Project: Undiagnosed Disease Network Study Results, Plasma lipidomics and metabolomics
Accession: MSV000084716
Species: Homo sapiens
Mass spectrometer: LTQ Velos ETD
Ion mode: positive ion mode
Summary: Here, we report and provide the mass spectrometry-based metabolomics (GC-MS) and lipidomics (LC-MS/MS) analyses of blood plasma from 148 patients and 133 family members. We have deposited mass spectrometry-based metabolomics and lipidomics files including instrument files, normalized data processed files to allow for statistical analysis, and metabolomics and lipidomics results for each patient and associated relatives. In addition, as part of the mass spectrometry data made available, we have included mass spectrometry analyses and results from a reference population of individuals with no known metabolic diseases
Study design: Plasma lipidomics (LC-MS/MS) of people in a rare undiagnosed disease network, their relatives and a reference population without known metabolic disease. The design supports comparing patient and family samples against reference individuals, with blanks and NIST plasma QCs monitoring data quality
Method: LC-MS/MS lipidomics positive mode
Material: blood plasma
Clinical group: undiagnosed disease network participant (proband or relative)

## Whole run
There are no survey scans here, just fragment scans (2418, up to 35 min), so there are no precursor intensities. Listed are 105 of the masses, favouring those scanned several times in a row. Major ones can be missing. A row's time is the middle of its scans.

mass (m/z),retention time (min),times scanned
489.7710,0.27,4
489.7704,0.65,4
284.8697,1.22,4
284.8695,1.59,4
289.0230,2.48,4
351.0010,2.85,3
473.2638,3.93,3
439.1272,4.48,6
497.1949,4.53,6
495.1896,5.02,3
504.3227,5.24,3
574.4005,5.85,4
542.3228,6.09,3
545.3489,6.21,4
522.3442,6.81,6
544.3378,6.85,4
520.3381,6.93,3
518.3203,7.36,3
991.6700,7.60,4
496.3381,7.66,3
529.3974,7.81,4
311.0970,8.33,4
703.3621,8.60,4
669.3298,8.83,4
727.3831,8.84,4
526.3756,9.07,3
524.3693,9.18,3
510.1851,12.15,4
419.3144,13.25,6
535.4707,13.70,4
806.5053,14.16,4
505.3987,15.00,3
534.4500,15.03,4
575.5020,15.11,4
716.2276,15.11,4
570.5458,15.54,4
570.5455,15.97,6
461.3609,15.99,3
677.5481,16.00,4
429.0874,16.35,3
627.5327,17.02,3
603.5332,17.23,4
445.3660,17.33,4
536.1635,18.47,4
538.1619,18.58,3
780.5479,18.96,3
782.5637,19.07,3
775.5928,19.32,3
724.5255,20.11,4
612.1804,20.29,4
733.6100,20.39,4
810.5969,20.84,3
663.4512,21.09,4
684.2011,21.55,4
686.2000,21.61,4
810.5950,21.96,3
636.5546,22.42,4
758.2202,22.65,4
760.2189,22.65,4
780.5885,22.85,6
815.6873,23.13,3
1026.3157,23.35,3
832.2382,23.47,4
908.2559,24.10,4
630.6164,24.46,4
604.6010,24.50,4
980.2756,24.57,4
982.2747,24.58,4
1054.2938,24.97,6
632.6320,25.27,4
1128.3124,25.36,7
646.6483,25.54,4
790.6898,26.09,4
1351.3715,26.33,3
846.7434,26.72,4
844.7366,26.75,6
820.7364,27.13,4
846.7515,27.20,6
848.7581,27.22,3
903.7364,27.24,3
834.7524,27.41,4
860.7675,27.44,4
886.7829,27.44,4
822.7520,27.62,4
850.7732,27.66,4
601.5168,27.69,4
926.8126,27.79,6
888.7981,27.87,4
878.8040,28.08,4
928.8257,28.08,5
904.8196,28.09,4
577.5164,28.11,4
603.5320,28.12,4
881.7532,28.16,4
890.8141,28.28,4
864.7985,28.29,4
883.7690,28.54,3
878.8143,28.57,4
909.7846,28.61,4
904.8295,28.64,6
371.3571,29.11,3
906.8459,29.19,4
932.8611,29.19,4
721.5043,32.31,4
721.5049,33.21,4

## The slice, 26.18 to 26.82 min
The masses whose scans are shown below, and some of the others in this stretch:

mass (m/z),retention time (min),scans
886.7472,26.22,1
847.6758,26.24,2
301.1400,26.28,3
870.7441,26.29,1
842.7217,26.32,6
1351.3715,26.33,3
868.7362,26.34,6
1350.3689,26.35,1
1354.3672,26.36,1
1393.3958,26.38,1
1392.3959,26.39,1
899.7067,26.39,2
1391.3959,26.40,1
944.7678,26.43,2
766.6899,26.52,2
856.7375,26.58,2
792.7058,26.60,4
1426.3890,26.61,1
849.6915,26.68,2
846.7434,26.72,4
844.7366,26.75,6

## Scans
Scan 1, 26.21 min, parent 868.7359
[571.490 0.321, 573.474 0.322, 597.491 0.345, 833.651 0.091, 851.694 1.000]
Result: The ion is C55H98NO6+.

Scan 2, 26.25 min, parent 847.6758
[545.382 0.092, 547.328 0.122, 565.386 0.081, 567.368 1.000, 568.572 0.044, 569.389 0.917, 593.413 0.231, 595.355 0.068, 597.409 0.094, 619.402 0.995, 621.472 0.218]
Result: The ion is C53H92NaO6+. This scan alone may not settle the call.

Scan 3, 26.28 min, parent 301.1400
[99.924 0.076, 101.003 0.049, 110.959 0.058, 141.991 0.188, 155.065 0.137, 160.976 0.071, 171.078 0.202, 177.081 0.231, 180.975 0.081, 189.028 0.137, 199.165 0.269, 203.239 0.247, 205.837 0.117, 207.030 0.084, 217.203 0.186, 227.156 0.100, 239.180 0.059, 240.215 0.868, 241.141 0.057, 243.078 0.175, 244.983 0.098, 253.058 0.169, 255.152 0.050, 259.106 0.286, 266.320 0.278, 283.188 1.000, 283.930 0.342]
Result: Best ion formula, uncertain: C16H22NaO4+. This scan alone may not settle the call.

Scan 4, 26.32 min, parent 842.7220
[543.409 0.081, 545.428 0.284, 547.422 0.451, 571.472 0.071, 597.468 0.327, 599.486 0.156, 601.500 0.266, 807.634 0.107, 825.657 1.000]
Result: Best ion formula, uncertain: C53H96NO6+. Much of the strong signal is not assigned to this ion.

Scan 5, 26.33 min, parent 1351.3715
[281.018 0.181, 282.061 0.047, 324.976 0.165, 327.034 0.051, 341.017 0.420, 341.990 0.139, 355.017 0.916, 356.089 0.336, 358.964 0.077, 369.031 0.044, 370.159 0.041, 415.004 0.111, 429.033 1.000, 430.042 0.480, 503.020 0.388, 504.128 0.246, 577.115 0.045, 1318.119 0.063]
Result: Reads as siloxane background ion. This scan alone may not settle the call.

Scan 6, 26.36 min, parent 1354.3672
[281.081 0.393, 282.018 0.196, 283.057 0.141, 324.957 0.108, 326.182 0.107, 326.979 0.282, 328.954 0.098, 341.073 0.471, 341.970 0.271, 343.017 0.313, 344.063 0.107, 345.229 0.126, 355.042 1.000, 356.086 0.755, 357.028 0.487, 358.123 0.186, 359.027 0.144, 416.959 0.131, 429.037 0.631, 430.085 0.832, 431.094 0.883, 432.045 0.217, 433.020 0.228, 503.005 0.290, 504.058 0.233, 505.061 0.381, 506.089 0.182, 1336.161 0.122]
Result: Reads as siloxane background ion. This scan alone may not settle the call.

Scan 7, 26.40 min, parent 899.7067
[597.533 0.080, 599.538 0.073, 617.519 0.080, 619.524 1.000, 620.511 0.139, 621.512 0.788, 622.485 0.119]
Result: Best ion formula, uncertain: C57H96NaO6+.
Fragment ions:
  m/z 620.511 C40H69NaO3+•
  m/z 619.524 C37H72NaO5+

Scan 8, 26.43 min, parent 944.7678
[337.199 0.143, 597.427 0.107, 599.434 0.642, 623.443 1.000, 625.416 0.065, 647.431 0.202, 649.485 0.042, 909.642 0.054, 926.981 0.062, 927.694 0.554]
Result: The ion is C61H102NO6+. This scan alone may not settle the call. Much of the strong signal is not assigned to this ion.

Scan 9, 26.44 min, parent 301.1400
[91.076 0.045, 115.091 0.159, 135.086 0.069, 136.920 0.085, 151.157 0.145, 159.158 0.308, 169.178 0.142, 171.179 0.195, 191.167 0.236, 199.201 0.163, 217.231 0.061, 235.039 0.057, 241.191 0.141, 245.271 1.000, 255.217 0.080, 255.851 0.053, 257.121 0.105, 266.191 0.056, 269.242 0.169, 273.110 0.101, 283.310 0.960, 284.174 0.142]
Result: Best ion formula, uncertain: C16H22NaO4+. This scan alone may not settle the call.

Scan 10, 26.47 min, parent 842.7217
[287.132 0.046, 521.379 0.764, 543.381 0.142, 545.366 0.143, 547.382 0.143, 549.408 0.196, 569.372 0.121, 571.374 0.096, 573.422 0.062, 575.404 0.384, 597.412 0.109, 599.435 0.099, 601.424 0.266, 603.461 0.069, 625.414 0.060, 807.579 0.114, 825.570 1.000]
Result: The ion is C53H96NO6+. This scan alone may not settle the call. Much of the strong signal is not assigned to this ion.

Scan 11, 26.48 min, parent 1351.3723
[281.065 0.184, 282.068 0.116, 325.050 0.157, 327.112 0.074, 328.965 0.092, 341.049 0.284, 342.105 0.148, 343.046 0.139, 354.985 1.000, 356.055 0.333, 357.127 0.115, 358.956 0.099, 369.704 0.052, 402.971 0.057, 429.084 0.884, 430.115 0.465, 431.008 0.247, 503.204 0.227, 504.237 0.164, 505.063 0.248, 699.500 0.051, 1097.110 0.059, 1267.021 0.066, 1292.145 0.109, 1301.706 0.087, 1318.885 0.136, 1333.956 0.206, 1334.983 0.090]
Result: Reads as siloxane background ion. This scan alone may not settle the call.

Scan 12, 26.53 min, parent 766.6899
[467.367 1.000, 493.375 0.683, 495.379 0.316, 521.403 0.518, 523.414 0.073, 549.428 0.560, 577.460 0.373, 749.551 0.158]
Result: The ion is C47H92NO6+. This scan alone may not settle the call. Much of the strong signal is not assigned to this ion.

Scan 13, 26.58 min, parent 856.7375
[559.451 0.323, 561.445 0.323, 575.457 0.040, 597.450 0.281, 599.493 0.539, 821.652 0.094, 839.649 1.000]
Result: Best ion formula, uncertain: C54H98NO6+. Much of the strong signal is not assigned to this ion.

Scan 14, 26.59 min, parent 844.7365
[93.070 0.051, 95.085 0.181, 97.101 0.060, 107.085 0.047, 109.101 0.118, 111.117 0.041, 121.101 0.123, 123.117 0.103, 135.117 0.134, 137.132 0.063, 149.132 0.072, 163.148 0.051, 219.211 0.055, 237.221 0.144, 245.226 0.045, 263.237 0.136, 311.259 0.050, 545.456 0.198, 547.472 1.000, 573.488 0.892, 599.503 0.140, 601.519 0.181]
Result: [M+NH4]+ of TG 50:4, C53H94O6 (rule-based lipid annotation). Sum composition; the individual chains are not resolved.
Fragment ions:
  m/z 601.519 C39H69O4+
  m/z 599.503 C39H67O4+
  m/z 573.488 C37H65O4+
  m/z 547.472 C35H63O4+
  m/z 545.456 C35H61O4+
  m/z 311.259 C19H35O3+
  m/z 263.237 C18H31O+
  m/z 245.226 C18H29+
  m/z 237.221 C16H29O+
  m/z 219.211 C16H27+
  m/z 163.148 C12H19+
  m/z 149.132 C11H17+
  m/z 137.132 C10H17+
  m/z 135.117 C10H15+
  m/z 123.117 C9H15+
  m/z 121.101 C9H13+
  m/z 111.117 C8H15+
  m/z 109.101 C8H13+
  m/z 107.085 C8H11+
  m/z 97.101 C7H13+
  m/z 95.085 C7H11+
  m/z 93.070 C7H9+

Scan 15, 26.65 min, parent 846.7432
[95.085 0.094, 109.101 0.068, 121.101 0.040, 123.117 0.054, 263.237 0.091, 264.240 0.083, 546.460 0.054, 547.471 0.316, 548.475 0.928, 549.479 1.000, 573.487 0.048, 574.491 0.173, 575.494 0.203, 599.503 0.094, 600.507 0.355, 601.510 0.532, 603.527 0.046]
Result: The ion is C53H98NO6+. The selected precursor is its M+2 isotope peak.

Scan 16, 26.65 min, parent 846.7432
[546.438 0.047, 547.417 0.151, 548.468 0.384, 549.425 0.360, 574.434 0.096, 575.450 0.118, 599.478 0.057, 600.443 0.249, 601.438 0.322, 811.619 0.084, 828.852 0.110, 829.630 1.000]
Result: Best ion formula, uncertain: C53H98NO6+. The selected precursor is its M+2 isotope peak.

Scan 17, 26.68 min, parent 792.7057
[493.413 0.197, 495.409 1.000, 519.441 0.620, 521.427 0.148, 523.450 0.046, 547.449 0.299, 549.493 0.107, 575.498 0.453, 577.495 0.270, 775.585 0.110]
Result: The ion is C49H94NO6+.

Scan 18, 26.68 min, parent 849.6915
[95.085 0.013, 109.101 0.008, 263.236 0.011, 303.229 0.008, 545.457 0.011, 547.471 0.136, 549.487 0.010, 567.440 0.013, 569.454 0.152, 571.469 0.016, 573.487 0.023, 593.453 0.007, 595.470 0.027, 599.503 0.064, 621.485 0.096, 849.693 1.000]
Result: Elutes with scan 14, and the two masses fit one molecule, C53H94O6, as [M+NH4]+ there and [M+Na]+ here. So this ion is probably C53H94NaO6+.
Fragment ions:
  m/z 849.693 C53H94NaO6+ (precursor)
  m/z 621.485 C39H66NaO4+
  m/z 599.503 C39H67O4+
  m/z 593.453 C37H62NaO4+
  m/z 573.487 C37H65O4+
  m/z 567.440 C37H59O4+
  m/z 549.487 C35H65O4+
  m/z 547.471 C35H63O4+
  m/z 545.457 C35H61O4+
  m/z 303.229 C18H32NaO2+
  m/z 263.236 C18H31O+
  m/z 109.101 C8H13+
  m/z 95.085 C7H11+

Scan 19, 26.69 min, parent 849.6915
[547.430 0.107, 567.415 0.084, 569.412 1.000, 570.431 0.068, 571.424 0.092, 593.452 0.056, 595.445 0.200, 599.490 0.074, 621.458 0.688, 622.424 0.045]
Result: Elutes with scan 14, and the two masses fit one molecule, C53H94O6, as [M+NH4]+ there and [M+Na]+ here. The ion is then C53H94NaO6+.

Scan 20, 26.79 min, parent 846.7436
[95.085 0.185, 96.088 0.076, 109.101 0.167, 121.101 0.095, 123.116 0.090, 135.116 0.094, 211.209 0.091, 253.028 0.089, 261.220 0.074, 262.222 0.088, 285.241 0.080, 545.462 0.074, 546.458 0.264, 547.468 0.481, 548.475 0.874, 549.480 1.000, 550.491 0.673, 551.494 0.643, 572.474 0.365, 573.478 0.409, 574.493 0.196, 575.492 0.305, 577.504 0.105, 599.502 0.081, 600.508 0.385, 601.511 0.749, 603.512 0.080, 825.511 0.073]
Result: The ion is C53H98NO6+. The selected precursor is its M+2 isotope peak.

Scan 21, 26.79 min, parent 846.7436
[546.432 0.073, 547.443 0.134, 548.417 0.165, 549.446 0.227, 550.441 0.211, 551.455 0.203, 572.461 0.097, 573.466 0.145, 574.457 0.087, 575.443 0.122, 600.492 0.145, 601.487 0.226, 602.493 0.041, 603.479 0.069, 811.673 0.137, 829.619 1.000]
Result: Best ion formula, uncertain: C53H98NO6+. The selected precursor is its M+2 isotope peak.

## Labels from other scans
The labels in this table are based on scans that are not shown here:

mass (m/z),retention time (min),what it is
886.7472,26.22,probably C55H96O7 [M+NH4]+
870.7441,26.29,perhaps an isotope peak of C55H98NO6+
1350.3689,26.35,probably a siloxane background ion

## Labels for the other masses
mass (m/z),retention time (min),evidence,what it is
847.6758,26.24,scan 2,probably C53H92NaO6+
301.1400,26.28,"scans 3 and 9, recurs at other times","tentatively C16H22NaO4+ (perhaps background, or a peak's tail)"
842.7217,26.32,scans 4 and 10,tentatively C53H96NO6+ (the spectrum may be mixed)
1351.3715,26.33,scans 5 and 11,probably a siloxane background ion
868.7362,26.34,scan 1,probably C55H98NO6+
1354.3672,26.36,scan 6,probably a siloxane background ion
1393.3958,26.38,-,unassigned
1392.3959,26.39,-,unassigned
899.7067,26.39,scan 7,tentatively C57H96NaO6+
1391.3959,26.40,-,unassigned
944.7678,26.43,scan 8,probably C61H102NO6+ (the spectrum may be mixed)
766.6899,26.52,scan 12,probably C47H92NO6+ (the spectrum may be mixed)
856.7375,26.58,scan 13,tentatively C54H98NO6+ (the spectrum may be mixed)
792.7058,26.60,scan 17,probably C49H94NO6+
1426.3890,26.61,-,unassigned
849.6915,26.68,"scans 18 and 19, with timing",probably [M+Na]+ of the molecule that gives 844.7366 (TG 50:4)
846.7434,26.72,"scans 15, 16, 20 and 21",perhaps an isotope peak of C53H98NO6+
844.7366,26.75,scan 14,"TG 50:4, C53H94O6 [M+NH4]+"

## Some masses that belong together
- At 26.75 min, 2 masses probably come from one molecule, TG 50:4 (C53H94O6): 844.7366 [M+NH4]+ and 849.6915 [M+Na]+.